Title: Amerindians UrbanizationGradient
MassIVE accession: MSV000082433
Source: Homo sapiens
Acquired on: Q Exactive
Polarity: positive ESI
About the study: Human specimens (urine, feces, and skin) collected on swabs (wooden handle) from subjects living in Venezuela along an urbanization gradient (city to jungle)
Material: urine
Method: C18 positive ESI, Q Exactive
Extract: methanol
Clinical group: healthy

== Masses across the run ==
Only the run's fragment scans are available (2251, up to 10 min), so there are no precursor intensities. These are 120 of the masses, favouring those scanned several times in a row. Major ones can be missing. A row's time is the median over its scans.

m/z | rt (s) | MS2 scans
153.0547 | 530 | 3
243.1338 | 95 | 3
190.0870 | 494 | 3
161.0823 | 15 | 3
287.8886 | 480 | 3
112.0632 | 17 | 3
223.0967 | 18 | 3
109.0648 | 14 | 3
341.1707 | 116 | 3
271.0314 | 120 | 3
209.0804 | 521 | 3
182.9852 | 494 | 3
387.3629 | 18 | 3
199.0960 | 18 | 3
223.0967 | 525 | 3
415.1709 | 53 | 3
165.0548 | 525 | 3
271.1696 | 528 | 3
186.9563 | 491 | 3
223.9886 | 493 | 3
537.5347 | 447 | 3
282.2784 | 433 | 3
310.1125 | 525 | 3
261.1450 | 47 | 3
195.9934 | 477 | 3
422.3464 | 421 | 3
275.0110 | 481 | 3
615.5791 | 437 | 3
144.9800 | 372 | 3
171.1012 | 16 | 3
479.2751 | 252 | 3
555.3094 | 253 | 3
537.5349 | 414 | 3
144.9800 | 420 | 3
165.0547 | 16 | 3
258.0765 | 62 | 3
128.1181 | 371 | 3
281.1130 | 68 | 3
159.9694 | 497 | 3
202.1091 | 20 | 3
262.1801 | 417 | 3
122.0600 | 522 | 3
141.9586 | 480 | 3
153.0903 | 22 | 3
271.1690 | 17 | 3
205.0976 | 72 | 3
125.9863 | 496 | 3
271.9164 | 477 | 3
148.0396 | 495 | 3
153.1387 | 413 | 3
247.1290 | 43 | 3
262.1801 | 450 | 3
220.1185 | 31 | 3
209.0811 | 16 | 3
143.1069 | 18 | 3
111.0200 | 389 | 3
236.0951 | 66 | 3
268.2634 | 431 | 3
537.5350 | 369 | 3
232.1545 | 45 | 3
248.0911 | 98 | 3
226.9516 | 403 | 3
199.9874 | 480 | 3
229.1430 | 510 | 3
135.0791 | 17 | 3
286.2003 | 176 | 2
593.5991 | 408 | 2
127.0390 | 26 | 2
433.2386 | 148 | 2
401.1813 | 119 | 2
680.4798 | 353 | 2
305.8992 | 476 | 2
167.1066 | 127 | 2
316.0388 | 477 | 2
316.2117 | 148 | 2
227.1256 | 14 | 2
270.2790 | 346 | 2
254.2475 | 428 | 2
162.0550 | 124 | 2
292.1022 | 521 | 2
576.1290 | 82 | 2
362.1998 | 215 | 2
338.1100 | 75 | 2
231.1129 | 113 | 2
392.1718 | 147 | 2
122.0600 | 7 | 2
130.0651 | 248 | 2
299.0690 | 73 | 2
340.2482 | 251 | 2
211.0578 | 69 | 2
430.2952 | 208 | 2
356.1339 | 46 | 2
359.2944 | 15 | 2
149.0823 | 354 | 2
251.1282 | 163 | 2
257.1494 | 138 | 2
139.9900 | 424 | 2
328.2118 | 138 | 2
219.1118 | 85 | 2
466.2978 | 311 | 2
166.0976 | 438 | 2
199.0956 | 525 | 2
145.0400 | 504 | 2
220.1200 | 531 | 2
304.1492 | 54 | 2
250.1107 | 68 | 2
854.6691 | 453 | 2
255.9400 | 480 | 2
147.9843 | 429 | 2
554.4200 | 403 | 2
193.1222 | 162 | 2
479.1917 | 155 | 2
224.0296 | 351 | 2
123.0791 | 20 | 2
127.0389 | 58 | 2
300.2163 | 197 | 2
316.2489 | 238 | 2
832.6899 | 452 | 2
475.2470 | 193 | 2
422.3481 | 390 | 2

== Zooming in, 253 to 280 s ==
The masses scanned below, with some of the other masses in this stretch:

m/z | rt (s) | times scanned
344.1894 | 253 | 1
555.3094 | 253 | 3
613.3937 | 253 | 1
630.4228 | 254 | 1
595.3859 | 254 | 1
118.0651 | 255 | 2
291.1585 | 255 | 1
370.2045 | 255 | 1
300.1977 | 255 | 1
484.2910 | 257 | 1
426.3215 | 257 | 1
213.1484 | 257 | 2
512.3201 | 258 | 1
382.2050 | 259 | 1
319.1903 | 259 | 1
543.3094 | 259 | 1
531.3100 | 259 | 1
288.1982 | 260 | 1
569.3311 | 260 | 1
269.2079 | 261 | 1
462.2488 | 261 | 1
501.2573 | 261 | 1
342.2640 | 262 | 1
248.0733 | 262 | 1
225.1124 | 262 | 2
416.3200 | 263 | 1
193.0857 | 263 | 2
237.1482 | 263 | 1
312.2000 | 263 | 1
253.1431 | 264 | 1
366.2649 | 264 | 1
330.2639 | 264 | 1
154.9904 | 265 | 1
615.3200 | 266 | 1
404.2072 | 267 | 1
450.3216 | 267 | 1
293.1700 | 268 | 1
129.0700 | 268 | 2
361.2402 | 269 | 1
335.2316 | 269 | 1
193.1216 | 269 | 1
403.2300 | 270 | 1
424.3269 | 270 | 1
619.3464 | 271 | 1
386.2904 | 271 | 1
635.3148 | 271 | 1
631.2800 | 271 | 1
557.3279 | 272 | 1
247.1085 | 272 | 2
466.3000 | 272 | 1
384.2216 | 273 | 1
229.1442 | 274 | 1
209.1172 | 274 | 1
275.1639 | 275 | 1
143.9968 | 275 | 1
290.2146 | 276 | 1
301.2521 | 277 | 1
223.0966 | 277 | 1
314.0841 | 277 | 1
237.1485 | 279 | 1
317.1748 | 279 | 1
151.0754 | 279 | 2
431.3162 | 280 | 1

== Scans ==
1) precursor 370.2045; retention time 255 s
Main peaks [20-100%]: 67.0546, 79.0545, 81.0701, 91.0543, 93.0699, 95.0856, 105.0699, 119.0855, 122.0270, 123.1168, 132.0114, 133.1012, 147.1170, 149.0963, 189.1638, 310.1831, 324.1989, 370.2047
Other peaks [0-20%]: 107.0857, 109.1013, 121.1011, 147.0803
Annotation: Ion C19H32NO4S+, likely [M+H]+ of C19H31NO4S; structure open.
Structure candidates for C19H31NO4S [M+H]+, most likely first:
CCCCCCCC=CC=CC=CC(CC(=O)O)SCC(N)C(=O)O (in silico) (14%)
other (86%)
Peak formulas, by exact mass:
370.2047: precursor
324.1989: C18H30NO2S+ (CH2O2 lost)
310.1831: C17H28NO2S+ (C2H4O2 lost)
189.1638: C14H21+
149.0963: C10H13O+
147.1170: C11H15+
147.0803: C10H11O+
133.1012: C10H13+
132.0114: C4H6NO2S+
123.1168: C9H15+
122.0270: C3H8NO2S+
121.1011: C9H13+
119.0855: C9H11+
109.1013: C8H13+
107.0857: C8H11+
105.0699: C8H9+
95.0856: C7H11+
93.0699: C7H9+
91.0543: C7H7+
81.0701: C6H9+
79.0545: C6H7+
67.0546: C5H7+

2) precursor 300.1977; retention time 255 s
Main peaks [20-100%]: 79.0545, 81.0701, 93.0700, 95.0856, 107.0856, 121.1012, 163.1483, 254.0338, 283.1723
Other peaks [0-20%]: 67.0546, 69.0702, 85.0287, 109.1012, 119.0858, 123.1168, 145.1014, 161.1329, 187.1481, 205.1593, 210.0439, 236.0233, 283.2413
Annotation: Ion formula C16H30NO2S+; adduct and structure open.
Peak formulas, by exact mass:
283.1723: C16H27O2S+ (NH3 lost)
205.1593: C14H21O+
187.1481: C14H19+
163.1483: C12H19+
161.1329: C12H17+
145.1014: C11H13+
123.1168: C9H15+
121.1012: C9H13+
119.0858: C9H11+
109.1012: C8H13+
107.0856: C8H11+
95.0856: C7H11+
93.0700: C7H9+
85.0287: C4H5O2+
81.0701: C6H9+
79.0545: C6H7+
69.0702: C5H9+
67.0546: C5H7+

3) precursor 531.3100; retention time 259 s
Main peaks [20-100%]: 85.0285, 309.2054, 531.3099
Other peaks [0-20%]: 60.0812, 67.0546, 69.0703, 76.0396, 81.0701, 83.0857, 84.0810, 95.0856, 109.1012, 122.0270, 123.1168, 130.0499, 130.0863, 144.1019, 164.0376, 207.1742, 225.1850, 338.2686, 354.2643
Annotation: Candidate ion formulas, none certain: C26H47N2O7S+ 0.61. Under C26H47N2O7S+: fragment formulas: 354.2643 C20H36NO4+, 338.2686 C20H36NO3+, 309.2054 C18H29O4+, 225.1850 C14H25O2+, 207.1742 C14H23O+, 164.0376 C5H10NO3S+, 144.1019 C7H14NO2+, 130.0863 C6H12NO2+, 130.0499 C5H8NO3+, 123.1168 C9H15+, 122.0270 C3H8NO2S+, 109.1012 C8H13+, 95.0856 C7H11+, 85.0285 C4H5O2+, 81.0701 C6H9+, 76.0396 C2H6NO2+, 60.0812 C3H10N+. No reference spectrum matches.

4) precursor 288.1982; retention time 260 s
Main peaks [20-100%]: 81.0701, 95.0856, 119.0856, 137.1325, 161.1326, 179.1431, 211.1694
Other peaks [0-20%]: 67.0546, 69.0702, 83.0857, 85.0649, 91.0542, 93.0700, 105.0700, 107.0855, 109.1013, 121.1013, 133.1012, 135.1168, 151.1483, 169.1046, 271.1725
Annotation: Best ion formula, uncertain: C15H30NO2S+.
Peak formulas, by exact mass:
271.1725: C15H27O2S+ (NH3 lost)
211.1694: C13H23O2+ (C2H7NS lost)
179.1431: C12H19O+
169.1046: C10H17S+
161.1326: C12H17+
151.1483: C11H19+
137.1325: C10H17+
135.1168: C10H15+
133.1012: C10H13+
121.1013: C9H13+
119.0856: C9H11+
109.1013: C8H13+
107.0855: C8H11+
105.0700: C8H9+
95.0856: C7H11+
93.0700: C7H9+
91.0542: C7H7+
85.0649: C5H9O+
83.0857: C6H11+
81.0701: C6H9+
69.0702: C5H9+
67.0546: C5H7+

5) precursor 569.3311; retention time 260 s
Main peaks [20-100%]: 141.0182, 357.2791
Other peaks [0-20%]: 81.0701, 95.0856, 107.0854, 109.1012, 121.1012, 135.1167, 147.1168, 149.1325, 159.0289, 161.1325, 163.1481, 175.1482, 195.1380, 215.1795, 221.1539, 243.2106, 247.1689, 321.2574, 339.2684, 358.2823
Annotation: Likely CC(CCC(=O)O)C1CCC2C3C(O)CC4CC(OC5OC(C(=O)O)C(O)C(O)C5O)CCC4(C)C3CCC12C or a close isomer (C30H48O10, [M+H]+).
Peak formulas, by exact mass:
357.2791: C24H37O2+
339.2684: C24H35O+
247.1689: C16H23O2+
243.2106: C18H27+
221.1539: C14H21O2+
215.1795: C16H23+
195.1380: C12H19O2+
175.1482: C13H19+
163.1481: C12H19+
161.1325: C12H17+
159.0289: C6H7O5+
149.1325: C11H17+
147.1168: C11H15+
141.0182: C6H5O4+
135.1167: C10H15+
121.1012: C9H13+
95.0856: C7H11+
81.0701: C6H9+

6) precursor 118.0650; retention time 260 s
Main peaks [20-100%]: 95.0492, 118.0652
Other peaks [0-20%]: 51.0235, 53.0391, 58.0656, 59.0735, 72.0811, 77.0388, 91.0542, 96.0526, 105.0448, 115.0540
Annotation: Ion formula C8H8N+; adduct and structure open.

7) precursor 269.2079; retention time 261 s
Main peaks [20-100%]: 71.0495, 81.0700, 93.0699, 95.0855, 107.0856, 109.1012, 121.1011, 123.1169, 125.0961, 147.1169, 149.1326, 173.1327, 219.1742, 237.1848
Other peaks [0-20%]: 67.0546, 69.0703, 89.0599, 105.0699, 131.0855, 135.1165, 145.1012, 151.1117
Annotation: Small ions: 89.0599 C4H9O2+, 69.0703 C5H9+, 67.0546 C5H7+. Formula: undetermined. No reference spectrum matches.

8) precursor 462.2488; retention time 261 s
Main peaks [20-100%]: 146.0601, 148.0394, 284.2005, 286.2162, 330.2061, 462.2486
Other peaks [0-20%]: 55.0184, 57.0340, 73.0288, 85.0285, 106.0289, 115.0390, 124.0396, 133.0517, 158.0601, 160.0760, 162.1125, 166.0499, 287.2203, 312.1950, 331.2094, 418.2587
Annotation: Neutral losses: C5H8O4 to 330.2061, C6H8O6 to 286.2162. Candidate ion formulas, none certain: C25H36NO7+ 0.81. Under C25H36NO7+: peaks explained: 330.2061 C20H28NO3+, 312.1950 C20H26NO2+, 286.2162 C19H28NO+, 284.2005 C19H26NO+, 166.0499 C8H8NO3+, 162.1125 C7H16NO3+, 160.0760 C10H10NO+, 158.0601 C10H8NO+, 85.0285 C4H5O2+, 73.0288 C3H5O2+, 57.0340 C3H5O+. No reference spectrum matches.

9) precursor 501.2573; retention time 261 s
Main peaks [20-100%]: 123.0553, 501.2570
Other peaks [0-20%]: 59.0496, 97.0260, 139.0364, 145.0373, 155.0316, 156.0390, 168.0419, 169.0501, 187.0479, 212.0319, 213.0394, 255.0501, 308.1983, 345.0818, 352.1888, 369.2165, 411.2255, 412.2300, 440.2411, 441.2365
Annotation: Best ion formula, uncertain: C25H38N2NaO7+. Another ion of the same compound would help confirm this.
Peak formulas, by exact mass:
501.2570: precursor
441.2365: C23H34N2NaO5+ (C2H4O2 lost)
440.2411: C24H35NNaO5+ (CH3NO2 lost)
411.2255: C22H32N2NaO4+ (C3H6O3 lost)
352.1888: C20H27NNaO3+
345.0818: C15H16NNaO7+•
308.1983: C19H27NNaO+
255.0501: C11H11O7+
213.0394: C9H9O6+
212.0319: C10H7NNaO3+
187.0479: C8H8N2NaO2+
169.0501: C8H9O4+
168.0419: C9H7NNaO+
155.0316: C5H8NaO4+
145.0373: C6H6N2NaO+
139.0364: C5H8NaO3+
123.0553: C6H7N2O+
97.0260: C3H6NaO2+
59.0496: C3H7O+

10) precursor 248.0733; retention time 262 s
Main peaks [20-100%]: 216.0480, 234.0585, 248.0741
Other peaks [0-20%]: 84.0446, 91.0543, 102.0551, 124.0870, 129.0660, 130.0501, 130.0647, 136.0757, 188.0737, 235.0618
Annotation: Neutral losses: CH4O to 216.0480. Candidate ion formulas, none certain: C13H14NO2S+ 0.79. If right, neutral C13H13NO2S, [M+H]+. Under C13H14NO2S+: fragments: 234.0585 C12H12NO2S+, 216.0480 C12H10NOS+, 136.0757 C8H10NO+, 91.0543 C7H7+, 84.0446 C4H6NO+. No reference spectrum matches.

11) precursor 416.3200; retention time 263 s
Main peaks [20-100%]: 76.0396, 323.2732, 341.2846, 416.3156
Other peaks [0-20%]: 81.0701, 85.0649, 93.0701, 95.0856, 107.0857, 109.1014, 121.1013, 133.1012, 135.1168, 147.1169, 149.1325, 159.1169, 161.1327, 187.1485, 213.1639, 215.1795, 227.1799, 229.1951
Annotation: Small ions: 161.1327 C12H17+, 159.1169 C12H15+, 149.1325 C11H17+, 147.1169 C11H15+, 135.1168 C10H15+, 133.1012 C10H13+, 121.1013 C9H13+, 109.1014 C8H13+, 107.0857 C8H11+, 95.0856 C7H11+, 93.0701 C7H9+, 85.0649 C5H9O+, 81.0701 C6H9+, 76.0396 C2H6NO2+. Formula: undetermined. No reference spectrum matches.

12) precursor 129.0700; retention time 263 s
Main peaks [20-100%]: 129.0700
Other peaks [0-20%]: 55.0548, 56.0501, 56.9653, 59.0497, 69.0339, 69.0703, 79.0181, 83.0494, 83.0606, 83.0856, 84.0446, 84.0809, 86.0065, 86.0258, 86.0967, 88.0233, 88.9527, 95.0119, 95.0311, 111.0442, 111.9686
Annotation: Best ion formula, uncertain: C10H9+.

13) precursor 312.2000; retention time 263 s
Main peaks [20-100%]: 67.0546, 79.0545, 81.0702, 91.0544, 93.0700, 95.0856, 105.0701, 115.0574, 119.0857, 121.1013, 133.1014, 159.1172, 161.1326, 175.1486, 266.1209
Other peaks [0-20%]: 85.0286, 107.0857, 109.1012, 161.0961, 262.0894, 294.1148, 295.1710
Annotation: Best ion formula, uncertain: C17H30NO2S+.
Peak formulas, by exact mass:
175.1486: C13H19+
161.1326: C12H17+
161.0961: C11H13O+
159.1172: C12H15+
133.1014: C10H13+
121.1013: C9H13+
119.0857: C9H11+
115.0574: C6H11S+
109.1012: C8H13+
107.0857: C8H11+
105.0701: C8H9+
95.0856: C7H11+
93.0700: C7H9+
91.0544: C7H7+
85.0286: C4H5O2+
81.0702: C6H9+
79.0545: C6H7+
67.0546: C5H7+

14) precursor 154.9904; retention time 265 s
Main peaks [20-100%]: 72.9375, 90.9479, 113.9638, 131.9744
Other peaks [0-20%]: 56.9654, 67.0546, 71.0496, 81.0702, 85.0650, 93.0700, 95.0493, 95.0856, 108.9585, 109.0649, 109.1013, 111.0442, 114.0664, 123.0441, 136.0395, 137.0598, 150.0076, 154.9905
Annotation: Reads as inorganic or metal-containing ion.

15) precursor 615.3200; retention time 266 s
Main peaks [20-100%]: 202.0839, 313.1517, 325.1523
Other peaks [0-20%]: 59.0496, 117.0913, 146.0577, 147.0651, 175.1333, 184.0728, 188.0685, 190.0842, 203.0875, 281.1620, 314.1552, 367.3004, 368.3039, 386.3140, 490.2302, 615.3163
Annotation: Small ions: 117.0913 C6H13O2+, 59.0496 C3H7O+. Formula: undetermined. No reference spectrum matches.

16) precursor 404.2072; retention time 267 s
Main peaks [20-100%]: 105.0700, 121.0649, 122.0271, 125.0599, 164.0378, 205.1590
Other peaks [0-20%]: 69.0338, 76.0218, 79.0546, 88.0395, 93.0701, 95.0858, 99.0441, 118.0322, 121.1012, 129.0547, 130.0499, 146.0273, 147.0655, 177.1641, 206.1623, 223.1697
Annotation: Best ion formula, uncertain: C22H30NO6+.
Structure candidates for C22H26O6 [M+NH4]+, most likely first:
Cc1ccc(C2OC3COC(c4ccc(C)cc4)OC3C(C(O)CO)O2)cc1 (39%)
other (61%)
Peak formulas, by exact mass:
223.1697: C14H23O2+
205.1590: C14H21O+
177.1641: C13H21+
147.0655: C6H11O4+
129.0547: C6H9O3+
125.0599: C7H9O2+
121.1012: C9H13+
121.0649: C8H9O+
105.0700: C8H9+
99.0441: C5H7O2+
95.0858: C7H11+
93.0701: C7H9+
79.0546: C6H7+
69.0338: C4H5O+

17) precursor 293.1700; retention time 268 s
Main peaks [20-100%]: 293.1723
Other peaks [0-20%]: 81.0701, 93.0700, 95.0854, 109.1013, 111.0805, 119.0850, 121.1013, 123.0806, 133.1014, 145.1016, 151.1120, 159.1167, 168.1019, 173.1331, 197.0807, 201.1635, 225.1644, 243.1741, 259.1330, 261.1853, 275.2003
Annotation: Small ions: 173.1331 C13H17+, 159.1167 C12H15+, 151.1120 C10H15O+, 145.1016 C11H13+, 133.1014 C10H13+, 123.0806 C8H11O+, 121.1013 C9H13+, 111.0805 C7H11O+, 109.1013 C8H13+, 95.0854 C7H11+, 93.0700 C7H9+, 81.0701 C6H9+. Formula: undetermined. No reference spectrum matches.

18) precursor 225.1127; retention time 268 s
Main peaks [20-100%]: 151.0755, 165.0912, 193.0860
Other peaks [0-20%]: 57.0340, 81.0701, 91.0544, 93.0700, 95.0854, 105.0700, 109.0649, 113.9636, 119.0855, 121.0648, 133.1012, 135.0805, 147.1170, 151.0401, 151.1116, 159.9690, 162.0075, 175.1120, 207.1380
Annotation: [M+H]+ of C12H16O4; a weak lead is methyl 3-(3,5-dimethoxyphenyl)propanoate, COC(=O)CCc1cc(OC)cc(OC)c1 or something close to it. Class: Benzene and substituted derivatives.
Structure candidates for C12H16O4 [M+H]+, most likely first:
methyl 3-(3,5-dimethoxyphenyl)propanoate, COC(=O)CCc1cc(OC)cc(OC)c1 (41%)
other (59%)
Peak formulas, by exact mass:
193.0860: C11H13O3+ (CH4O lost)
165.0912: C10H13O2+ (C2H4O2 lost)
151.1116: C10H15O+ (C2H2O3 lost)
151.0755: C9H11O2+ (C3H6O2 lost)
147.1170: C11H15+ (CH2O4 lost)
135.0805: C9H11O+ (C3H6O3 lost)
133.1012: C10H13+ (C2H4O4 lost)
121.0648: C8H9O+
119.0855: C9H11+
109.0649: C7H9O+
105.0700: C8H9+
95.0854: C7H11+
93.0700: C7H9+
91.0544: C7H7+
81.0701: C6H9+
57.0340: C3H5O+

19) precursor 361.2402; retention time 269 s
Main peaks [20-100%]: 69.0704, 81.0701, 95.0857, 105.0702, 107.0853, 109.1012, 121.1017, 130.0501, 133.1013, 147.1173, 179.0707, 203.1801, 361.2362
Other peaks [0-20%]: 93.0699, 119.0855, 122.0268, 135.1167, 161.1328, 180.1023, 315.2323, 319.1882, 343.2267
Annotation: Small ions: 161.1328 C12H17+, 147.1173 C11H15+, 135.1167 C10H15+, 133.1013 C10H13+, 130.0501 C5H8NO3+, 121.1017 C9H13+, 119.0855 C9H11+, 109.1012 C8H13+, 107.0853 C8H11+, 105.0702 C8H9+, 95.0857 C7H11+, 93.0699 C7H9+, 81.0701 C6H9+, 69.0704 C5H9+. Formula: undetermined. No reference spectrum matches.

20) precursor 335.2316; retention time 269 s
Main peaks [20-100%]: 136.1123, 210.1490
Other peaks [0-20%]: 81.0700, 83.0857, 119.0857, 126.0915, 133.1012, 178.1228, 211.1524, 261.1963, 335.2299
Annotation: Small ions: 136.1123 C9H14N+, 126.0915 C7H12NO+, 119.0857 C9H11+. Candidate ion formulas, none certain: C19H31N2O3+ 0.25. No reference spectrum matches.

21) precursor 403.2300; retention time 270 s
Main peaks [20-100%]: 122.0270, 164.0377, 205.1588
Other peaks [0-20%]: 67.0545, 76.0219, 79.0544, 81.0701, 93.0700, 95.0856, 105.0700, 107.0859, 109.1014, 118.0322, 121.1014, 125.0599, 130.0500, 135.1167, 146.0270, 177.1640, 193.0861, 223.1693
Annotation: Small ions: 130.0500 C5H8NO3+, 125.0599 C7H9O2+, 121.1014 C9H13+, 107.0859 C8H11+, 105.0700 C8H9+, 95.0856 C7H11+, 93.0700 C7H9+. Formula: undetermined. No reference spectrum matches.

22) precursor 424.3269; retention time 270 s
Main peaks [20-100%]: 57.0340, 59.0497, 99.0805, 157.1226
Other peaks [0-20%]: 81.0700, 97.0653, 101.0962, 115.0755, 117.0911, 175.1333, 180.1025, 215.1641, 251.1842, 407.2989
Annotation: [M+NH4]+ of C21H42O7; best candidate, uncertain: C=CCOCC(C)OCC(C)OCC(C)OCC(C)OCC(C)OCC(C)O. Class: Organooxygen compounds.
Structure candidates for C21H42O7 [M+NH4]+, most likely first:
C=CCOCC(C)OCC(C)OCC(C)OCC(C)OCC(C)OCC(C)O (61%)
C=CCOC(C)COC(C)COC(C)COC(C)COC(C)COC(C)CO (in silico) (3%)
other (36%)
Peak formulas, by exact mass:
180.1025: C10H14NO2+
157.1226: C9H17O2+
117.0911: C6H13O2+
115.0755: C6H11O2+
101.0962: C6H13O+
99.0805: C6H11O+
81.0700: C6H9+
59.0497: C3H7O+
57.0340: C3H5O+

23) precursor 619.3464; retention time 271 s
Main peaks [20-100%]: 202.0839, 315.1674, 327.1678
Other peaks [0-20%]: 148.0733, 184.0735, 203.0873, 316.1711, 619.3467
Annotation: [M+Na]+ of C33H48N4O6, probably Stercobilinogen, CCC1C(=O)NC(Cc2[nH]c(Cc3[nH]c(CC4NC(=O)C(C)C4CC)c(C)c3CCC(=O)O)c(CCC(=O)O)c2C)C1C.
Structure candidates for C33H48N4O6 [M+Na]+, most likely first:
Stercobilinogen, CCC1C(=O)NC(Cc2[nH]c(Cc3[nH]c(CC4NC(=O)C(C)C4CC)c(C)c3CCC(=O)O)c(CCC(=O)O)c2C)C1C (77%)
other (23%)
Peak formulas, by exact mass:
619.3467: precursor
202.0839: C10H13NNaO2+
148.0733: C7H11NNaO+

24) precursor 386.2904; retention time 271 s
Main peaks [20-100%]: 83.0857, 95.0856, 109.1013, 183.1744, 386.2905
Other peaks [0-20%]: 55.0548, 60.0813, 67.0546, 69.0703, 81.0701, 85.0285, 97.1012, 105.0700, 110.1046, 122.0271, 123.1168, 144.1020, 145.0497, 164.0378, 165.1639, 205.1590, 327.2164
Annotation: Ion C21H40NO5+, likely [M+H]+ of C21H39NO5; structure open.
Peak formulas, by exact mass:
386.2905: precursor
327.2164: C18H31O5+ (C3H9N lost)
183.1744: C12H23O+
165.1639: C12H21+
145.0497: C6H9O4+
144.1020: C7H14NO2+
123.1168: C9H15+
109.1013: C8H13+
97.1012: C7H13+
95.0856: C7H11+
85.0285: C4H5O2+
83.0857: C6H11+
81.0701: C6H9+
69.0703: C5H9+
67.0546: C5H7+
60.0813: C3H10N+
55.0548: C4H7+

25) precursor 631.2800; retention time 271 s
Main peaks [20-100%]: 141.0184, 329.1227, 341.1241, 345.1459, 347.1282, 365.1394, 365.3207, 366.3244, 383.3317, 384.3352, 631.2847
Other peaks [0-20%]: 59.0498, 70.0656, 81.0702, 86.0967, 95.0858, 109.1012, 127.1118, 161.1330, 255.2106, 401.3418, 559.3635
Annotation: Small ions: 161.1330 C12H17+, 127.1118 C8H15O+, 109.1012 C8H13+, 95.0858 C7H11+, 86.0967 C5H12N+, 81.0702 C6H9+, 70.0656 C4H8N+, 59.0498 C3H7O+. Formula: undetermined. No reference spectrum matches.

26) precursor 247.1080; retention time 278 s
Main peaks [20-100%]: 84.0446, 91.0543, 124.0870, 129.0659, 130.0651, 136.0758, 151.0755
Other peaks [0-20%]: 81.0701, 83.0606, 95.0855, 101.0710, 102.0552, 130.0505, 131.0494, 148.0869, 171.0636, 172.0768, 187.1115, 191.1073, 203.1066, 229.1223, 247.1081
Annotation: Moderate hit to Antineoplaston A10, O=C1CCC(NC(=O)Cc2ccccc2)C(=O)N1; C13H14N2O3 as [M+H]+. The formula is firmer than the structure.
Peak formulas, by exact mass:
247.1081: precursor
136.0758: C8H10NO+
129.0659: C5H9N2O2+
101.0710: C4H9N2O+
91.0543: C7H7+
84.0446: C4H6NO+
83.0606: C4H7N2+

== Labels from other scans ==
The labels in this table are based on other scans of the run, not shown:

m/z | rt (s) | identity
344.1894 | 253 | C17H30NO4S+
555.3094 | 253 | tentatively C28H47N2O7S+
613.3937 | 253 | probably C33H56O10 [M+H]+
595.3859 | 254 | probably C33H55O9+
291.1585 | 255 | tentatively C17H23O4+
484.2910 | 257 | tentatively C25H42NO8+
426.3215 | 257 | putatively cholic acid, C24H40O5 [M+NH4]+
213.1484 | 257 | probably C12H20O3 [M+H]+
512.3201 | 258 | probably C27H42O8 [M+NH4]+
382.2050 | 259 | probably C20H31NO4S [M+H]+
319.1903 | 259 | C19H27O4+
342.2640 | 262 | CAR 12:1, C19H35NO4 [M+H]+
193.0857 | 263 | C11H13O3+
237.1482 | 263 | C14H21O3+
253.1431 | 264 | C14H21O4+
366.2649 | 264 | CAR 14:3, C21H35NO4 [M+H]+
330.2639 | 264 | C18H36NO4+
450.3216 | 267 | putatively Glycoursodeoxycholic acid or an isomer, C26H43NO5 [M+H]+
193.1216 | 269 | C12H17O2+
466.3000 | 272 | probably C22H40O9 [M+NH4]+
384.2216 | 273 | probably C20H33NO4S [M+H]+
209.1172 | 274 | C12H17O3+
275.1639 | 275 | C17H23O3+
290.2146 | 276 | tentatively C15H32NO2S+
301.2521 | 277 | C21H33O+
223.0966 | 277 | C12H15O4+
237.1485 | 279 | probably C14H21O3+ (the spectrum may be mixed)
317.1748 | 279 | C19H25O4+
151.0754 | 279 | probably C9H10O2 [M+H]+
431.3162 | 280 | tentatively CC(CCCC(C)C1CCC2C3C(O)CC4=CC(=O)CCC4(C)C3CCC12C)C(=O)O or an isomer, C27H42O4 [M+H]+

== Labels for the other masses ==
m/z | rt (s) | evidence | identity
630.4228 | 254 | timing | probably [M+NH4]+ of the molecule that gives 613.3937 (C33H56O10)
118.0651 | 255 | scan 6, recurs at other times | probably C8H8N+ (perhaps background, or a peak's tail)
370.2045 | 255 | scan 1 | probably C19H31NO4S [M+H]+
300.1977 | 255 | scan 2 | C16H30NO2S+
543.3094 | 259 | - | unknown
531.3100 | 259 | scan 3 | unknown
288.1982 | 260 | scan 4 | tentatively C15H30NO2S+
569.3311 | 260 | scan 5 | likely CC(CCC(=O)O)C1CCC2C3C(O)CC4CC(OC5OC(C(=O)O)C(O)C(O)C5O)CCC4(C)C3CCC12C or an isomer, C30H48O10 [M+H]+
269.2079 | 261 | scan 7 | unknown
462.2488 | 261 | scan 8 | unknown
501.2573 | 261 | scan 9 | tentatively C25H38N2NaO7+
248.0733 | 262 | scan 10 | unknown
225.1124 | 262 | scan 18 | tentatively methyl 3-(3,5-dimethoxyphenyl)propanoate or an isomer, C12H16O4 [M+H]+
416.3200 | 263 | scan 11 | unknown
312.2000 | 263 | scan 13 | tentatively C17H30NO2S+
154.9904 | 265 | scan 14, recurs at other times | probably an inorganic or metal-containing ion (perhaps background, or a peak's tail)
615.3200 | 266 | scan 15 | unknown
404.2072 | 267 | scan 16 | tentatively C22H30NO6+
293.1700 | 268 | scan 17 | unknown
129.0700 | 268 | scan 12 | tentatively C10H9+
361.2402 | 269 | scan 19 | unknown
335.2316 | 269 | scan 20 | unknown
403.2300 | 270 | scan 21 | unknown
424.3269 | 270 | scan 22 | tentatively C=CCOCC(C)OCC(C)OCC(C)OCC(C)OCC(C)OCC(C)O, C21H42O7 [M+NH4]+, usually a lab contaminant
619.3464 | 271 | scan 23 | likely Stercobilinogen, C33H48N4O6 [M+Na]+
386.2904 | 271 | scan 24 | probably C21H39NO5 [M+H]+
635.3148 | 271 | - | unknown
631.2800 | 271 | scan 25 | unknown
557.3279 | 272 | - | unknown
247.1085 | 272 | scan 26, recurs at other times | tentatively Antineoplaston A10 or an isomer, C13H14N2O3 [M+H]+ (perhaps background, or a peak's tail)
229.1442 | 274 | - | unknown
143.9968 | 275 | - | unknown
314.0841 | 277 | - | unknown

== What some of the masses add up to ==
- At 253 s, 2 masses probably come from one molecule, C33H56O10: 613.3937 [M+H]+ and 630.4228 [M+NH4]+.